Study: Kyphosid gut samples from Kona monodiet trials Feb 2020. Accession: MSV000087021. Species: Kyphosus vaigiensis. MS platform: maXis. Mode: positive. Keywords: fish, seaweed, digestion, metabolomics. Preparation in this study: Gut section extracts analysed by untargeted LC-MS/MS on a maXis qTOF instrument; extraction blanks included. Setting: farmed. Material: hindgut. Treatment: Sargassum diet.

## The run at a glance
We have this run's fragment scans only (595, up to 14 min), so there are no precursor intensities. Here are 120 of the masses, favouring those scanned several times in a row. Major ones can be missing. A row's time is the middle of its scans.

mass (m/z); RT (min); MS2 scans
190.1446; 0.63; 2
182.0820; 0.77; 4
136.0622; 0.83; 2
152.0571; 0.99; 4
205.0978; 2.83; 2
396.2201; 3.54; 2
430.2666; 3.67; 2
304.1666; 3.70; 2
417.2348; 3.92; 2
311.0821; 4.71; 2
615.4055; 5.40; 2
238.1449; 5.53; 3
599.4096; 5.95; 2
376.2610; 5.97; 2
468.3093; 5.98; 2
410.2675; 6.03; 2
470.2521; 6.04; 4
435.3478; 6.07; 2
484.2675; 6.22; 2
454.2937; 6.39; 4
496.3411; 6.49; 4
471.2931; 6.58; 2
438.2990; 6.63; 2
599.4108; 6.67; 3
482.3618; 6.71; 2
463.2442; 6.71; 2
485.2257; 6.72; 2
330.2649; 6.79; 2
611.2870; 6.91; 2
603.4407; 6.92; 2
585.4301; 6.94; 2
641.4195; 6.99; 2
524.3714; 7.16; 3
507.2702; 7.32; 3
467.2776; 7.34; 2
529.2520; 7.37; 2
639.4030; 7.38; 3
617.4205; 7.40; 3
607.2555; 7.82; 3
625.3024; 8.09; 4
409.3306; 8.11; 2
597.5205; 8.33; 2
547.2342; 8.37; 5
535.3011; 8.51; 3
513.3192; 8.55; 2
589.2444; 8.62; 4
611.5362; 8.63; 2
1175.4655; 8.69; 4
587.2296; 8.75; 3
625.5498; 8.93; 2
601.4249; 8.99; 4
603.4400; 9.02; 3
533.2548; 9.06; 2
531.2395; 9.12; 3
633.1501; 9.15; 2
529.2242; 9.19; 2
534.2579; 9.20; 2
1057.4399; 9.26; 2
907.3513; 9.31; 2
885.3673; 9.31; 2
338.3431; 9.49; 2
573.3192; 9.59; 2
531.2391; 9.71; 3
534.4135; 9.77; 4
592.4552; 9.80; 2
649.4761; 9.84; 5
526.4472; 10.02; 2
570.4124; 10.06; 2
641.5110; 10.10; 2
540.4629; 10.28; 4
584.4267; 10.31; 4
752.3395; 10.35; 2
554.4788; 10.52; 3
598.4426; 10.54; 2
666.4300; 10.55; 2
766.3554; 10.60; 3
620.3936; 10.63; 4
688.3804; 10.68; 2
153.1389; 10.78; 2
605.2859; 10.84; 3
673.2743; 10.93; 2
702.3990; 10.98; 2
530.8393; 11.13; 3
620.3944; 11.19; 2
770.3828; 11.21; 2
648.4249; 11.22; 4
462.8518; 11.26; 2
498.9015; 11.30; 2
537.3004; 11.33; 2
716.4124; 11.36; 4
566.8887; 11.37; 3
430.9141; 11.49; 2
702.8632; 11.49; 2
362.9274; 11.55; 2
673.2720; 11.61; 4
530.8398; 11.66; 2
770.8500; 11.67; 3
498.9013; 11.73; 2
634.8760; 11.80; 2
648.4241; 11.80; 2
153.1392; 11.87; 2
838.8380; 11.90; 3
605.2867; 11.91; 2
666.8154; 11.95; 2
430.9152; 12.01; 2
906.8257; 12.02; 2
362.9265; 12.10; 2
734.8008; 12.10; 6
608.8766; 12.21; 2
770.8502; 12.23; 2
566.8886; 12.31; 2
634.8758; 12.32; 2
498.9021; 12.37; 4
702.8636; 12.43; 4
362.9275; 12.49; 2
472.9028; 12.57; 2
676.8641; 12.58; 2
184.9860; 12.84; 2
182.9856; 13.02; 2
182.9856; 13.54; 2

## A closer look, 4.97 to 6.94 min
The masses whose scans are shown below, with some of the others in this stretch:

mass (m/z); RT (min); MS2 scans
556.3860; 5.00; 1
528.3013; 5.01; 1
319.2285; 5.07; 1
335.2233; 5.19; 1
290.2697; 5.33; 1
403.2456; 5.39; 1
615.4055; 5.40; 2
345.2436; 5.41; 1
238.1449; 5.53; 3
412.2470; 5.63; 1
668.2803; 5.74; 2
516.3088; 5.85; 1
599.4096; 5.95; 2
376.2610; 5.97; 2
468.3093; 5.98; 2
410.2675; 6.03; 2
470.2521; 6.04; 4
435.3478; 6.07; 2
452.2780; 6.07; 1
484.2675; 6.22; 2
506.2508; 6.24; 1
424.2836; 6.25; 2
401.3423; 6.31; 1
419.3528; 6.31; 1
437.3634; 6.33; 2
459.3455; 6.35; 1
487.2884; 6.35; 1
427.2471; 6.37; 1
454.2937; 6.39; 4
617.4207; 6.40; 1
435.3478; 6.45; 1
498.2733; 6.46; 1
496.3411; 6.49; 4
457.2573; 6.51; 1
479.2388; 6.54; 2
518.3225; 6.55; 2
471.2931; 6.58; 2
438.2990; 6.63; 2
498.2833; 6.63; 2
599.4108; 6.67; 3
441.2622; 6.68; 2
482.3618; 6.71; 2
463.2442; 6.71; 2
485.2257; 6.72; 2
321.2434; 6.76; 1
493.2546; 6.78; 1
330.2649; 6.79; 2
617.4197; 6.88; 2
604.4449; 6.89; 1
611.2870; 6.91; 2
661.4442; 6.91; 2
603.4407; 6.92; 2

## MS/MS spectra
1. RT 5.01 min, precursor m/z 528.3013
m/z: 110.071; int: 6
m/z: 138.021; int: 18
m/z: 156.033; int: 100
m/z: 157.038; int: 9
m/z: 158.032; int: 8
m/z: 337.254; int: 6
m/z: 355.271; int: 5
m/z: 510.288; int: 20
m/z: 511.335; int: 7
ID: C27H46NO7S+; most likely C27H45NO7S as [M+H]+. No structure assigned. Class: Steroids and steroid derivatives.
Chance of each structure for C27H45NO7S [M+H]+:
  CC(CCC(=O)NC(CO)CS(=O)(=O)O)C1CCC2C3C(=O)CC4CC(O)CCC4(C)C3CCC12C (in silico): 0.20
  none of these: 0.80
Fragment ions:
  138.021: C3H8NO3S+
  156.033: C3H10NO4S+
  510.288: C27H44NO6S+ (loss of H2O)

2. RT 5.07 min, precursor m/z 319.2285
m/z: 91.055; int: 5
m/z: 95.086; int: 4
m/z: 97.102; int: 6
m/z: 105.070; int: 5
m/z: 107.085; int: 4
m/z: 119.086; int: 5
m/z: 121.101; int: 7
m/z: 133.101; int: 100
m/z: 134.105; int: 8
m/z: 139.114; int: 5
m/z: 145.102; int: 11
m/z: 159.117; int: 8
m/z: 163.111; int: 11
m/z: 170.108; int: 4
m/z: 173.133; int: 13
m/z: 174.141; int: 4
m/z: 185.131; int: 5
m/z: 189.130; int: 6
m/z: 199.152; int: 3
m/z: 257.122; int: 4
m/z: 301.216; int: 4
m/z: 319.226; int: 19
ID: Composition C20H31O3+; not identified further.
Fragment ions:
  91.055: C7H7+
  95.086: C7H11+
  105.070: C8H9+
  107.085: C8H11+
  119.086: C9H11+
  121.101: C9H13+
  133.101: C10H13+
  159.117: C12H15+
  163.111: C11H15O+
  173.133: C13H17+
  301.216: C20H29O2+ (loss of H2O)
  319.226: precursor

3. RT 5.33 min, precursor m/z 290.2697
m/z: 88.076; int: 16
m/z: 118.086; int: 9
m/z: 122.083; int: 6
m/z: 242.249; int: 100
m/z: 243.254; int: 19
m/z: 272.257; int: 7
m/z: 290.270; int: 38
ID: C16H36NO3+; most likely C16H35NO3 as [M+H]+. No structure assigned. Class: Organonitrogen compounds.
Chance of each structure for C16H35NO3 [M+H]+:
  N,N-bis(2-hydroxyethyl)dodecan-1-amine oxide, CCCCCCCCCCCC[N+]([O-])(CCO)CCO: 0.46
  none of these: 0.54
Fragment ions:
  88.076: C4H10NO+
  118.086: C5H12NO2+
  242.249: C15H32NO+ (loss of CH4O2)
  272.257: C16H34NO2+ (loss of H2O)
  290.270: precursor

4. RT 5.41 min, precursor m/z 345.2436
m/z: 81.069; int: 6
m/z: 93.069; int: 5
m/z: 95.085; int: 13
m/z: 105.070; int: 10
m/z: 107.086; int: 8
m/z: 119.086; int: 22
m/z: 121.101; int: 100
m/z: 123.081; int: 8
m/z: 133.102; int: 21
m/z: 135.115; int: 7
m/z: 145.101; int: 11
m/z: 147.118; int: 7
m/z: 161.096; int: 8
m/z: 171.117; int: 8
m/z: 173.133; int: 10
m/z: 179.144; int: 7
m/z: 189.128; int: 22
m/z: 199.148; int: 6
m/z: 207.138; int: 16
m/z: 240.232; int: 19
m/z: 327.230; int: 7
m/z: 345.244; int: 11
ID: Composition C22H33O3+; not identified further.
Fragment ions:
  81.069: C6H9+
  95.085: C7H11+
  105.070: C8H9+
  107.086: C8H11+
  119.086: C9H11+
  121.101: C9H13+
  123.081: C8H11O+
  133.102: C10H13+
  145.101: C11H13+
  161.096: C11H13O+
  171.117: C13H15+
  173.133: C13H17+
  189.128: C13H17O+
  199.148: C15H19+
  207.138: C13H19O2+
  327.230: C22H31O2+ (loss of H2O)
  345.244: precursor

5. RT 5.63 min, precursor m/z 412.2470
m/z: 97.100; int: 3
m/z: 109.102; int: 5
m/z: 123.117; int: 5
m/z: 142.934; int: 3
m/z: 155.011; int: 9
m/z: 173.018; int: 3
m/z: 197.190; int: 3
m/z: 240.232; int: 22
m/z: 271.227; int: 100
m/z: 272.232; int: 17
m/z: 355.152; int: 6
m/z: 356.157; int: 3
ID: Lipid: LPE 13:0 (C18H38NO7P, [M+H]+).
Fragment ions:
  109.102: C8H13+
  123.117: C9H15+
  155.011: C3H8O5P+
  240.232: C15H30NO+
  271.227: C16H31O3+

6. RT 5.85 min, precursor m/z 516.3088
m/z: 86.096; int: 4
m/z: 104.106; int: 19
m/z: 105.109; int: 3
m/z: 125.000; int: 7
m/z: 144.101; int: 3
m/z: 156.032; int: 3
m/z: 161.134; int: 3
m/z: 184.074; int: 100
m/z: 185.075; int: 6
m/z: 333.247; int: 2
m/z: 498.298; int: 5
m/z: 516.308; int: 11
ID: Lipid: LPC 18:4 (C26H46NO7P, [M+H]+).
Fragment ions:
  104.106: C5H14NO+
  125.000: C2H6O4P+
  184.074: C5H15NO4P+
  498.298: C26H45NO6P+ (loss of H2O)
  516.308: precursor

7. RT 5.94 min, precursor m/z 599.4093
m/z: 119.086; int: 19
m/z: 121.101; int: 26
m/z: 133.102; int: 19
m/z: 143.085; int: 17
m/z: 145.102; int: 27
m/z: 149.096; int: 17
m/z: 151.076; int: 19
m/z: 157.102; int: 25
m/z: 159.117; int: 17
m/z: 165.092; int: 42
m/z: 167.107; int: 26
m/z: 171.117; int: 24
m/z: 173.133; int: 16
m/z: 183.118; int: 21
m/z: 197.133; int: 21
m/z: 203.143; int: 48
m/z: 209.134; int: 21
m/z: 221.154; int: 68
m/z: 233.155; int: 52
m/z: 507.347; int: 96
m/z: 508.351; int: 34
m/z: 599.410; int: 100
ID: Composition C40H55O4+; not identified further. Class: Prenol lipids.
Fragment ions:
  119.086: C9H11+
  121.101: C9H13+
  133.102: C10H13+
  143.085: C11H11+
  145.102: C11H13+
  149.096: C10H13O+
  157.102: C12H13+
  159.117: C12H15+
  165.092: C10H13O2+
  167.107: C10H15O2+
  171.117: C13H15+
  173.133: C13H17+
  197.133: C15H17+
  203.143: C14H19O+
  221.154: C14H21O2+
  507.347: C33H47O4+ (loss of C7H8)
  599.410: precursor

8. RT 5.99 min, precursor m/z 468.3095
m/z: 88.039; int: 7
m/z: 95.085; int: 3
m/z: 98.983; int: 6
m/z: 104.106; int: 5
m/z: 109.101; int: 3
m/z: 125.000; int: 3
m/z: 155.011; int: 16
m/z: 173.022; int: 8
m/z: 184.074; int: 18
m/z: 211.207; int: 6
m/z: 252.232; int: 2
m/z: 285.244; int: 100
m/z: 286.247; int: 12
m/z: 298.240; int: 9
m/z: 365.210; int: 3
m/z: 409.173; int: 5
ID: Composition C22H47NO7P+; not identified further.
Fragment ions:
  88.039: C3H6NO2+
  98.983: H4O4P+
  104.106: C5H14NO+
  155.011: C3H8O5P+
  184.074: C5H15NO4P+
  285.244: C17H33O3+

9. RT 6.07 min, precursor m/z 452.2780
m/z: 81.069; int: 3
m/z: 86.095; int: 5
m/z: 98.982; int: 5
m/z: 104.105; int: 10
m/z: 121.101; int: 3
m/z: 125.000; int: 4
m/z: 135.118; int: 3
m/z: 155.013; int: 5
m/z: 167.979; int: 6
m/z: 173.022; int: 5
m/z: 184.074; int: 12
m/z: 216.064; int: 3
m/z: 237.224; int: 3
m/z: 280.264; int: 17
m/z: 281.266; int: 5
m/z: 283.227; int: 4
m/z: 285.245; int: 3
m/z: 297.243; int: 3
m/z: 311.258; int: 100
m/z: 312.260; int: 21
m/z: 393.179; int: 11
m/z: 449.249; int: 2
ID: Composition C21H43NO7P+; not identified further. Class: Glycerophospholipids.
Fragment ions:
  125.000: C2H6O4P+
  184.074: C5H15NO4P+
  280.264: C18H34NO+
  283.227: C17H31O3+
  311.258: C19H35O3+

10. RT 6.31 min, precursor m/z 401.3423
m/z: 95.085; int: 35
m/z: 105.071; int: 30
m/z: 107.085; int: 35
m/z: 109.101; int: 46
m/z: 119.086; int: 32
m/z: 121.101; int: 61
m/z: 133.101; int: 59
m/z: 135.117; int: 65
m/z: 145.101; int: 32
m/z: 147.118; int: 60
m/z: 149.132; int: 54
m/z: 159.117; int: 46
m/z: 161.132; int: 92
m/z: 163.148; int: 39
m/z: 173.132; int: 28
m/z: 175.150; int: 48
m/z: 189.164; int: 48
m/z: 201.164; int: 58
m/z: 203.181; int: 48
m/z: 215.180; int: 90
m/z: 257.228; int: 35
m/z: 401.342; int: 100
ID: Level 3: related to the [M+H-H2O]+ ion of 26-Hydroxycholesterol, CC(CO)CCCC(C)C1CCC2C3CC=C4CC(O)CCC4(C)C3CCC12C, with +O (+15.9949 Da). That gives C27H45O2+. Most simply an extra oxygen (hydroxylated or oxidized form), position undetermined.
Fragment ions:
  95.085: C7H11+
  107.085: C8H11+
  109.101: C8H13+
  119.086: C9H11+
  121.101: C9H13+
  133.101: C10H13+
  135.117: C10H15+
  145.101: C11H13+
  147.118: C11H15+
  149.132: C11H17+
  159.117: C12H15+
  161.132: C12H17+
  163.148: C12H19+
  173.132: C13H17+
  189.164: C14H21+
  201.164: C15H21+
  215.180: C16H23+
  401.342: precursor

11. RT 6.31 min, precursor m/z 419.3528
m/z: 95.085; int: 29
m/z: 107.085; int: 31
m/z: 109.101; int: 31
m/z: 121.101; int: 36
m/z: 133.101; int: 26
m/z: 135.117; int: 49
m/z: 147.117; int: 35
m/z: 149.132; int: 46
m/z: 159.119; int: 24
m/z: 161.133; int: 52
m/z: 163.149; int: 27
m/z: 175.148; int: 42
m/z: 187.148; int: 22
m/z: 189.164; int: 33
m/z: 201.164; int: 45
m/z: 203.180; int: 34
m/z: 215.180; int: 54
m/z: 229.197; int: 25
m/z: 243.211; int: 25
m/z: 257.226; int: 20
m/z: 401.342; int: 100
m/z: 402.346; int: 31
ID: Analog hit: 5beta-Cholestane-3alpha,7alpha,26-triol | CC(CO)CCCC(C)C1CCC2C3C(O)CC4CC(O)CCC4(C)C3CCC12C | [M+H-H2O]+ | delta +15.9949 | +O. That gives C27H47O3+. Most simply an extra oxygen (hydroxylated or oxidized form), position undetermined. The link is tentative.
Fragment ions:
  95.085: C7H11+
  107.085: C8H11+
  109.101: C8H13+
  121.101: C9H13+
  133.101: C10H13+
  135.117: C10H15+
  147.117: C11H15+
  149.132: C11H17+
  161.133: C12H17+
  175.148: C13H19+
  187.148: C14H19+
  189.164: C14H21+
  201.164: C15H21+
  203.180: C15H23+
  215.180: C16H23+
  243.211: C18H27+
  257.226: C19H29+
  401.342: C27H45O2+ (loss of H2O)

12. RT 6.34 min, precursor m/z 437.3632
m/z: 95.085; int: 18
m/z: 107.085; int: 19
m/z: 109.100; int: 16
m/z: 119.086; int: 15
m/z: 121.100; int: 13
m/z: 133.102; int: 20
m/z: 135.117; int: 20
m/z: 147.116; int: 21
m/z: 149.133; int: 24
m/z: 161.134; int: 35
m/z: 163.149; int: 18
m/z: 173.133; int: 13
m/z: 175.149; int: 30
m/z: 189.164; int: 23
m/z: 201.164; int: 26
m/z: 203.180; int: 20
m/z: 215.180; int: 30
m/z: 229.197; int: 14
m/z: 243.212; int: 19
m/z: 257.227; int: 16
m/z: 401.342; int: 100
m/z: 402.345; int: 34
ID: Tentatively CC(CCCC(CO)CO)C1CCC2C3C(O)CC4CC(O)CCC4(C)C3CCC12C or a related isomer (C27H48O4, [M+H]+). Class: Steroids and steroid derivatives.
Chance of each structure for C27H48O4 [M+H]+:
  CC(CCCC(CO)CO)C1CCC2C3C(O)CC4CC(O)CCC4(C)C3CCC12C: 0.26
  none of these: 0.74
Fragment ions:
  95.085: C7H11+
  107.085: C8H11+
  109.100: C8H13+
  119.086: C9H11+
  121.100: C9H13+
  133.102: C10H13+
  135.117: C10H15+
  147.116: C11H15+
  149.133: C11H17+
  163.149: C12H19+
  173.133: C13H17+
  175.149: C13H19+
  189.164: C14H21+
  201.164: C15H21+
  203.180: C15H23+
  215.180: C16H23+
  401.342: C27H45O2+ (loss of 2 H2O)

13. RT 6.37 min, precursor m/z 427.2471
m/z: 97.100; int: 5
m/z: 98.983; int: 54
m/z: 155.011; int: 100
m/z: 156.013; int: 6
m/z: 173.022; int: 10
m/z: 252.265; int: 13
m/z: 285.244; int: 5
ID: C19H40O8P+; most likely C19H39O8P as [M+H]+. No structure assigned. Class: Glycerophospholipids.
Fragment ions:
  98.983: H4O4P+
  155.011: C3H8O5P+
  173.022: C3H10O6P+

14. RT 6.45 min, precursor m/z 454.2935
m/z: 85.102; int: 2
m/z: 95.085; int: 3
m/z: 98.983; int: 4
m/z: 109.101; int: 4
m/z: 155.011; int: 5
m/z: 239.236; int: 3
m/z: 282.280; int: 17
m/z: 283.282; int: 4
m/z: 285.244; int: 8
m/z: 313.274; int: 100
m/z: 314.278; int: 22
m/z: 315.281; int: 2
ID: Level 3: LPE 16:0 | C21H44NO7P | [M+H]+.
Fragment ions:
  155.011: C3H8O5P+
  282.280: C18H36NO+
  285.244: C17H33O3+
  313.274: C19H37O3+

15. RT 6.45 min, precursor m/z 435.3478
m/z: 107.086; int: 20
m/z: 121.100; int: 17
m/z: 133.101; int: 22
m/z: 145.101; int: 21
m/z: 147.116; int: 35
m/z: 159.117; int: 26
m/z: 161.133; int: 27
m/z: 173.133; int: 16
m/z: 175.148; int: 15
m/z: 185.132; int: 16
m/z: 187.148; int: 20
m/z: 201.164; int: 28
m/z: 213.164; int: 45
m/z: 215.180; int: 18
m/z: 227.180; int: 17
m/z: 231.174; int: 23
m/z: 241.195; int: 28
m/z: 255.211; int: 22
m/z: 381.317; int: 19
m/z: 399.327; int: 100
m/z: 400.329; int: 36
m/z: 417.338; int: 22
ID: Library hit: Latimerol; C27H48O5; [M+H-H2O]+; CC(CCCC(CO)CO)C1CCC2C3C(O)CC4CC(O)CCC4(C)C3CC(O)C12C. Alternative with the same formula: 5beta-Bufol (CC(CCCC(C)(O)CO)C1CCC2C3C(O)CC4CC(O)CCC4(C)C3CC(O)C12C). Belongs to Lipids and lipid-like molecules / Steroids and steroid derivatives.
Fragment ions:
  107.086: C8H11+
  121.100: C9H13+
  133.101: C10H13+
  145.101: C11H13+
  147.116: C11H15+
  159.117: C12H15+
  161.133: C12H17+
  173.133: C13H17+
  175.148: C13H19+
  185.132: C14H17+
  187.148: C14H19+
  201.164: C15H21+
  213.164: C16H21+
  215.180: C16H23+
  227.180: C17H23+
  231.174: C16H23O+
  399.327: C27H43O2+ (loss of 2 H2O)
  417.338: C27H45O3+ (loss of H2O)

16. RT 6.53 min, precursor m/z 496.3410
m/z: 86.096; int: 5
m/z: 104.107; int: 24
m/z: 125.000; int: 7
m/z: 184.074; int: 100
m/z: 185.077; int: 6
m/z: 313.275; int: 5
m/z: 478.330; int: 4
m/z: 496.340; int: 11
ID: lysophosphatidylcholine; LPC 16:0; C24H50NO7P; [M+H]+.
Fragment ions:
  86.096: C5H12N+
  104.107: C5H14NO+
  125.000: C2H6O4P+
  184.074: C5H15NO4P+
  313.275: C19H37O3+
  496.340: precursor

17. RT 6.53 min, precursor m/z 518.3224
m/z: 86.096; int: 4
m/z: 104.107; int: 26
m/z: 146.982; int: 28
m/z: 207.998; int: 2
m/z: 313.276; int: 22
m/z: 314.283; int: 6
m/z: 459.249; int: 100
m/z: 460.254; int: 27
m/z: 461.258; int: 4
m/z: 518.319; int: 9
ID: Elutes with scan 16, and the two masses fit one molecule, C24H50NO7P, as [M+H]+ there and [M+Na]+ here. Tentative: LPC 16:0 (C24H50NO7P, [M+Na]+).
Fragment ions:
  86.096: C5H12N+
  104.107: C5H14NO+
  146.982: C2H5NaO4P+
  313.276: C22H35N+•
  314.283: C22H36N+
  459.249: C21H41NaO7P+ (loss of C3H9N)
  518.319: precursor

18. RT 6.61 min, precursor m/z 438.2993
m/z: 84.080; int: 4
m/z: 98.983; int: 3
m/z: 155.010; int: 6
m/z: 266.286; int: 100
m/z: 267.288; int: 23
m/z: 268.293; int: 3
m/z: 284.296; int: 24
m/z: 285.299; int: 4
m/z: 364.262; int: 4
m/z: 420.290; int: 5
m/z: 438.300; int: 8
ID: [M+H]+ of LPE O-16:1, C21H44NO6P; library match, given at the level the spectrum supports.
Fragment ions:
  84.080: C5H10N+
  98.983: H4O4P+
  155.010: C3H8O5P+
  284.296: C18H38NO+
  364.262: C18H39NO4P+ (loss of C3H6O2)
  438.300: precursor

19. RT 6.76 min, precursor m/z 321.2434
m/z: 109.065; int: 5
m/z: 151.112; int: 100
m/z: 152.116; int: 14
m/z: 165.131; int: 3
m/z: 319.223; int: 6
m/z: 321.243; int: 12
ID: Composition C20H33O3+; not identified further.
Fragment ions:
  109.065: C7H9O+
  151.112: C10H15O+
  321.243: precursor

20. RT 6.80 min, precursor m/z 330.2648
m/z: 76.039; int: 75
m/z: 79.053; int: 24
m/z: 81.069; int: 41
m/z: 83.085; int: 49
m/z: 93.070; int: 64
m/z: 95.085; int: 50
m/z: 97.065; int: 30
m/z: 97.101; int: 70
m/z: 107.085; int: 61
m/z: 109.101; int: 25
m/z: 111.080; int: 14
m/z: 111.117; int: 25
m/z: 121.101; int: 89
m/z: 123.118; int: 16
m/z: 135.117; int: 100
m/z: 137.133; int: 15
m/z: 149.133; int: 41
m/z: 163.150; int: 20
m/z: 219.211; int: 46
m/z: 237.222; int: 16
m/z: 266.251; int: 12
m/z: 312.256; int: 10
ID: C18H36NO4+; most likely C18H35NO4 as [M+H]+. No structure assigned.
Fragment ions:
  76.039: C2H6NO2+
  79.053: C6H7+
  81.069: C6H9+
  83.085: C6H11+
  93.070: C7H9+
  95.085: C7H11+
  97.065: C6H9O+
  97.101: C7H13+
  107.085: C8H11+
  109.101: C8H13+
  111.080: C7H11O+
  111.117: C8H15+
  121.101: C9H13+
  135.117: C10H15+
  137.133: C10H17+
  149.133: C11H17+
  219.211: C16H27+
  237.222: C16H29O+ (loss of C2H7NO3)

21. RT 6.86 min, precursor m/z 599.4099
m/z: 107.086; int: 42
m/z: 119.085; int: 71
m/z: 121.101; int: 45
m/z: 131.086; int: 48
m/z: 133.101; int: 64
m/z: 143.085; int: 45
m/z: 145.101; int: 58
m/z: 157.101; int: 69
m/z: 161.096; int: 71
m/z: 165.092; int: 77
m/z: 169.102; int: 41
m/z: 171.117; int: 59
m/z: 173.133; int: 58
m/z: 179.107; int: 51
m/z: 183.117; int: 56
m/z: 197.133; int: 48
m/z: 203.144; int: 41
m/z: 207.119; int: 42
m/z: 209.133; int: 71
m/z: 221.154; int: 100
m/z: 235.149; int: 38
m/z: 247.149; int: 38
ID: Composition C40H55O4+; not identified further. Class: Prenol lipids.
Fragment ions:
  107.086: C8H11+
  119.085: C9H11+
  121.101: C9H13+
  131.086: C10H11+
  133.101: C10H13+
  143.085: C11H11+
  145.101: C11H13+
  157.101: C12H13+
  161.096: C11H13O+
  165.092: C10H13O2+
  169.102: C13H13+
  171.117: C13H15+
  173.133: C13H17+
  179.107: C11H15O2+
  183.117: C14H15+
  197.133: C15H17+
  209.133: C16H17+
  221.154: C14H21O2+
  235.149: C18H19+

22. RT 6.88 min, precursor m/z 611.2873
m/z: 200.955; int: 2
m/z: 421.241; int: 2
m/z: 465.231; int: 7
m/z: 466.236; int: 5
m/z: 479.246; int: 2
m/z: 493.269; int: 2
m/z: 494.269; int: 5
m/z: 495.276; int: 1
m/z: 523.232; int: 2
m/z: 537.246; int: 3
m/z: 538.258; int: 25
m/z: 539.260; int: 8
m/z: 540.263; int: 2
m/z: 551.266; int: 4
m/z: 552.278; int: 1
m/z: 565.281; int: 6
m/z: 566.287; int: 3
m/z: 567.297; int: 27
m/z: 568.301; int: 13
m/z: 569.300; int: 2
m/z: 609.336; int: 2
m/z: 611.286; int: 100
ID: C35H39N4O6+; most likely C35H38N4O6 as [M+H]+. No structure assigned. Class: Tetrapyrroles and derivatives.
Fragment ions:
  465.231: C34H29N2+
  466.236: C31H32NO3+
  494.269: C33H36NO3+
  523.232: C31H31N4O4+ (loss of C4H8O2)
  538.258: C34H36NO5+ (loss of CH3N3O)
  551.266: C33H35N4O4+ (loss of C2H4O2)
  565.281: C34H37N4O4+ (loss of CH2O2)
  567.297: C34H39N4O4+ (loss of CO2)
  611.286: precursor

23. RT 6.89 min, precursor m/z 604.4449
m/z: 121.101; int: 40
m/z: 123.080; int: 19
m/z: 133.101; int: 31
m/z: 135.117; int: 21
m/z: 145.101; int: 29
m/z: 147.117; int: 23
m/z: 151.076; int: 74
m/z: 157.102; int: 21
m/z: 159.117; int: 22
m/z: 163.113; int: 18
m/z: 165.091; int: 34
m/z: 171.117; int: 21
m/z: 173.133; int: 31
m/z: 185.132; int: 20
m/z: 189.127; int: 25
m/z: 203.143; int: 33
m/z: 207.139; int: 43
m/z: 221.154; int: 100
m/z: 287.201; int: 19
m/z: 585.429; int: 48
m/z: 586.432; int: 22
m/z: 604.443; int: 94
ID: Ion formula probably C40H59O4+. What was isolated is the M+1 isotope of that ion.

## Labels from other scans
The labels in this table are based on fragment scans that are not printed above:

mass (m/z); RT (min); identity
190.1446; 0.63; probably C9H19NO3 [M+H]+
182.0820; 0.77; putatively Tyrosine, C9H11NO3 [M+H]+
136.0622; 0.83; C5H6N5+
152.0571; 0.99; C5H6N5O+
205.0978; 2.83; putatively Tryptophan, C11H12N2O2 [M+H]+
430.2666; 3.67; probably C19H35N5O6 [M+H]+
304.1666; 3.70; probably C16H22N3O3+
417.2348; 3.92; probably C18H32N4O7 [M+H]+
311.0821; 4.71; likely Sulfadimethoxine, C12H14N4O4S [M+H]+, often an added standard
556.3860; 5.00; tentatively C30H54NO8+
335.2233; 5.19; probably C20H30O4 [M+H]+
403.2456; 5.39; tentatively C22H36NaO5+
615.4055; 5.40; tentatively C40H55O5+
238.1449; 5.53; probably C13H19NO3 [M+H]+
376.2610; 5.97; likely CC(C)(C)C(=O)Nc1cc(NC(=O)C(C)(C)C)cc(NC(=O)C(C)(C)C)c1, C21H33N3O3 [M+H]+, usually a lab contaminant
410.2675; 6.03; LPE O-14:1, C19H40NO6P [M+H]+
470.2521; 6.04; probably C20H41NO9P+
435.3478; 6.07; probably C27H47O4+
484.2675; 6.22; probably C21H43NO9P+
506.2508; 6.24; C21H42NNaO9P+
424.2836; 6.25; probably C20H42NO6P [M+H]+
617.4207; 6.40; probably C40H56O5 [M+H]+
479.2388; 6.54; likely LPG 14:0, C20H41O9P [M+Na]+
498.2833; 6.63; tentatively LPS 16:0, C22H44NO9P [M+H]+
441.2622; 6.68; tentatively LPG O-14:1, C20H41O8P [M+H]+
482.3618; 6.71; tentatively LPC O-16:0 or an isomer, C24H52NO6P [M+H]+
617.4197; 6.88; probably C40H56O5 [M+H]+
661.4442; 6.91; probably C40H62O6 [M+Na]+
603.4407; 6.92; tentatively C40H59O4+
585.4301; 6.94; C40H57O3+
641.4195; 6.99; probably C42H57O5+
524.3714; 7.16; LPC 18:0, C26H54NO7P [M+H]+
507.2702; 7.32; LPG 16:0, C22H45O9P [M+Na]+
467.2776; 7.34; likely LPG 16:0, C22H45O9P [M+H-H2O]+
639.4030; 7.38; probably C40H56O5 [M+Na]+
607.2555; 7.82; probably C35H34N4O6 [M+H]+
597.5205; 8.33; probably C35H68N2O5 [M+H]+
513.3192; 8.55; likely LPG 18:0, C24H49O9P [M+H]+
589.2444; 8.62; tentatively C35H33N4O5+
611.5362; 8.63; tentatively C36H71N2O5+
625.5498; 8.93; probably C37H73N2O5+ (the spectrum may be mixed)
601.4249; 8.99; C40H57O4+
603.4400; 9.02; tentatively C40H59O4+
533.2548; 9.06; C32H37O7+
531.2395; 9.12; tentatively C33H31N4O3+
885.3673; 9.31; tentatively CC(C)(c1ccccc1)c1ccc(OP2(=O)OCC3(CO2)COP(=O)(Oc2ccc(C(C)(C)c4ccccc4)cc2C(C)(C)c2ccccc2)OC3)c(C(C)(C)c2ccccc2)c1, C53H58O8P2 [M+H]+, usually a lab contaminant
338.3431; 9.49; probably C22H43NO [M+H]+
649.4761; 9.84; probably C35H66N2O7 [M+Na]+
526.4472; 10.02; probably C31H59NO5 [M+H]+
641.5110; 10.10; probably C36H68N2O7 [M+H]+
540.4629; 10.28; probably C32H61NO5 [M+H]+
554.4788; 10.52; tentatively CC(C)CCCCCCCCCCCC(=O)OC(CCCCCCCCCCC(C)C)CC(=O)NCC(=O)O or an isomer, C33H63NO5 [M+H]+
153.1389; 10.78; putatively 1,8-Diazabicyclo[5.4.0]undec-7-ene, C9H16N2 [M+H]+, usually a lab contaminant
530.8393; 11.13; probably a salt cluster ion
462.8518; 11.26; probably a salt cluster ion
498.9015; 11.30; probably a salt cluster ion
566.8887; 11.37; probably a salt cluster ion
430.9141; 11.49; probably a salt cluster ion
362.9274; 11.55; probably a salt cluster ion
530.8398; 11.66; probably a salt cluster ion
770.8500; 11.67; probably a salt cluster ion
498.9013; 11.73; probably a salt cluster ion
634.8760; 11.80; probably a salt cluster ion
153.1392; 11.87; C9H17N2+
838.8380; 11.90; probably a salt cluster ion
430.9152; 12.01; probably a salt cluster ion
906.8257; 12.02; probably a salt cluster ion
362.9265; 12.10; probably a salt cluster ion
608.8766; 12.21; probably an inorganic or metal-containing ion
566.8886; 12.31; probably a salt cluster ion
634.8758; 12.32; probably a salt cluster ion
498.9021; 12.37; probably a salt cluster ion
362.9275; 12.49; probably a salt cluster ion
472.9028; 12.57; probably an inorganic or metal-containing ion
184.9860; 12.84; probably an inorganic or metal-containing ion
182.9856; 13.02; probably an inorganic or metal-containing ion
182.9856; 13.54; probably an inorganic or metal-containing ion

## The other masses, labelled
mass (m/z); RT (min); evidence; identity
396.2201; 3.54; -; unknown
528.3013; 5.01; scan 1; probably C27H45NO7S [M+H]+
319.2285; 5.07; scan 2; C20H31O3+
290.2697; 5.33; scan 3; probably C16H35NO3 [M+H]+
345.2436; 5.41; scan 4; C22H33O3+
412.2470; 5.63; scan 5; LPE 13:0, C18H38NO7P [M+H]+
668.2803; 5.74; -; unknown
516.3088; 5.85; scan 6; LPC 18:4, C26H46NO7P [M+H]+
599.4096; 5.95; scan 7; C40H55O4+
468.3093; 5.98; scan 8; C22H47NO7P+
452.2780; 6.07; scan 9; C21H43NO7P+
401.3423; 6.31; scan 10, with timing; probably [M+H-2H2O]+ of the molecule that gives 437.3634 (C27H48O4)
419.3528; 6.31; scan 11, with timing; probably [M+H-H2O]+ of the molecule that gives 437.3634 (C27H48O4)
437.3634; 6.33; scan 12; tentatively CC(CCCC(CO)CO)C1CCC2C3C(O)CC4CC(O)CCC4(C)C3CCC12C or an isomer, C27H48O4 [M+H]+
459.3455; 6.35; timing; probably [M+Na]+ of the molecule that gives 437.3634 (C27H48O4)
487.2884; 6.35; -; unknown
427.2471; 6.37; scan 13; probably C19H39O8P [M+H]+
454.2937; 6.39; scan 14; LPE 16:0, C21H44NO7P [M+H]+
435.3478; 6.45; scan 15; putatively Latimerol or an isomer, C27H48O5 [M+H-H2O]+
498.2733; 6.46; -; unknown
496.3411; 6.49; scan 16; LPC 16:0, C24H50NO7P [M+H]+
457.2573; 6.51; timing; probably [M+H]+ of the molecule that gives 479.2388 (likely LPG 14:0)
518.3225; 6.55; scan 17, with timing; probably [M+Na]+ of the molecule that gives 496.3411 (LPC 16:0)
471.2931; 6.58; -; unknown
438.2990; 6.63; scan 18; putatively LPE O-16:1, C21H44NO6P [M+H]+
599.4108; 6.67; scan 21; C40H55O4+
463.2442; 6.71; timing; probably [M+Na]+ of the molecule that gives 441.2622 (tentatively LPG O-14:1)
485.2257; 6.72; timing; probably [M+2Na-H]+ of the molecule that gives 441.2622 (tentatively LPG O-14:1)
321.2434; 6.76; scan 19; C20H33O3+
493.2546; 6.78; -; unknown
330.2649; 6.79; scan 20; probably C18H35NO4 [M+H]+
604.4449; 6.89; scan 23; perhaps an isotope peak of C40H59O4+
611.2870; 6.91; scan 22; probably C35H38N4O6 [M+H]+
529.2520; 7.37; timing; probably [M+2Na-H]+ of the molecule that gives 507.2702 (LPG 16:0)
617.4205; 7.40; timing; probably [M+H]+ of the molecule that gives 639.4030 (C40H56O5)
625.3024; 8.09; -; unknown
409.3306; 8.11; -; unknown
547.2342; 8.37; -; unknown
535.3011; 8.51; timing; probably [M+Na]+ of the molecule that gives 513.3192 (likely LPG 18:0)
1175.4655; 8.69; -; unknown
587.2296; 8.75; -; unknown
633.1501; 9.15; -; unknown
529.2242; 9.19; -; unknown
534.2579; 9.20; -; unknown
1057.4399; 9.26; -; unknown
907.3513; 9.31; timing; probably [M+Na]+ of the molecule that gives 885.3673 (C53H58O8P2), usually a lab contaminant
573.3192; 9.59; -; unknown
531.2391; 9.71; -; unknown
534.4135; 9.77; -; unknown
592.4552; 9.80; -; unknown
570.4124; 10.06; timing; probably [M+2Na-H]+ of the molecule that gives 526.4472 (C31H59NO5)
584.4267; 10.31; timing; probably [M+2Na-H]+ of the molecule that gives 540.4629 (C32H61NO5)
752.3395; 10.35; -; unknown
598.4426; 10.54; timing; probably [M+2Na-H]+ of the molecule that gives 554.4788 (C33H63NO5)
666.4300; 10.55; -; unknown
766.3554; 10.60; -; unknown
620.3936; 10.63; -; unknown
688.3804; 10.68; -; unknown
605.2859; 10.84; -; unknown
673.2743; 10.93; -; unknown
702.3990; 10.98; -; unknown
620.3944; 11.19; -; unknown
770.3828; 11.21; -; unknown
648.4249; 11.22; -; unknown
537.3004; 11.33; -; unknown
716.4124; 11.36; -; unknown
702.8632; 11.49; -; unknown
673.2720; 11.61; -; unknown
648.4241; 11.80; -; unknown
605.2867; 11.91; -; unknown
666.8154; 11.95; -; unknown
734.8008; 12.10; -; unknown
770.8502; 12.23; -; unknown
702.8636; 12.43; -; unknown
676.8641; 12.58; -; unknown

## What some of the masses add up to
- At 6.33 min, 4 masses probably come from one molecule, tentatively CC(CCCC(CO)CO)C1CCC2C3C(O)CC4CC(O)CCC4(C)C3CCC12C or an isomer (C27H48O4): 437.3634 [M+H]+, 459.3455 [M+Na]+, 419.3528 [M+H-H2O]+ and 401.3423 [M+H-2H2O]+.
- At 6.49 min, 2 masses probably come from one molecule, LPC 16:0 (C24H50NO7P): 496.3411 [M+H]+ and 518.3225 [M+Na]+.
- At 6.54 min, 2 masses probably come from one molecule, likely LPG 14:0 (C20H41O9P): 479.2388 [M+Na]+ and 457.2573 [M+H]+.
- At 6.68 min, 3 masses probably come from one molecule, tentatively LPG O-14:1 (C20H41O8P): 441.2622 [M+H]+, 463.2442 [M+Na]+ and 485.2257 [M+2Na-H]+.
- At 7.32 min, 2 masses probably come from one molecule, LPG 16:0 (C22H45O9P): 507.2702 [M+Na]+ and 529.2520 [M+2Na-H]+.
- At 7.38 min, 2 masses probably come from one molecule, C40H56O5: 639.4030 [M+Na]+ and 617.4205 [M+H]+.
- At 8.55 min, 2 masses probably come from one molecule, likely LPG 18:0 (C24H49O9P): 513.3192 [M+H]+ and 535.3011 [M+Na]+.
- At 9.31 min, 2 masses probably come from one molecule, tentatively CC(C)(c1ccccc1)c1ccc(OP2(=O)OCC3(CO2)COP(=O)(Oc2ccc(C(C)(C)c4ccccc4)cc2C(C)(C)c2ccccc2)OC3)c(C(C)(C)c2ccccc2)c1 (C53H58O8P2), usually a lab contaminant: 885.3673 [M+H]+ and 907.3513 [M+Na]+.
- At 10.02 min, 2 masses probably come from one molecule, C31H59NO5: 526.4472 [M+H]+ and 570.4124 [M+2Na-H]+.
- At 10.28 min, 2 masses probably come from one molecule, C32H61NO5: 540.4629 [M+H]+ and 584.4267 [M+2Na-H]+.
- At 10.52 min, 2 masses probably come from one molecule, tentatively CC(C)CCCCCCCCCCCC(=O)OC(CCCCCCCCCCC(C)C)CC(=O)NCC(=O)O or an isomer (C33H63NO5): 554.4788 [M+H]+ and 598.4426 [M+2Na-H]+.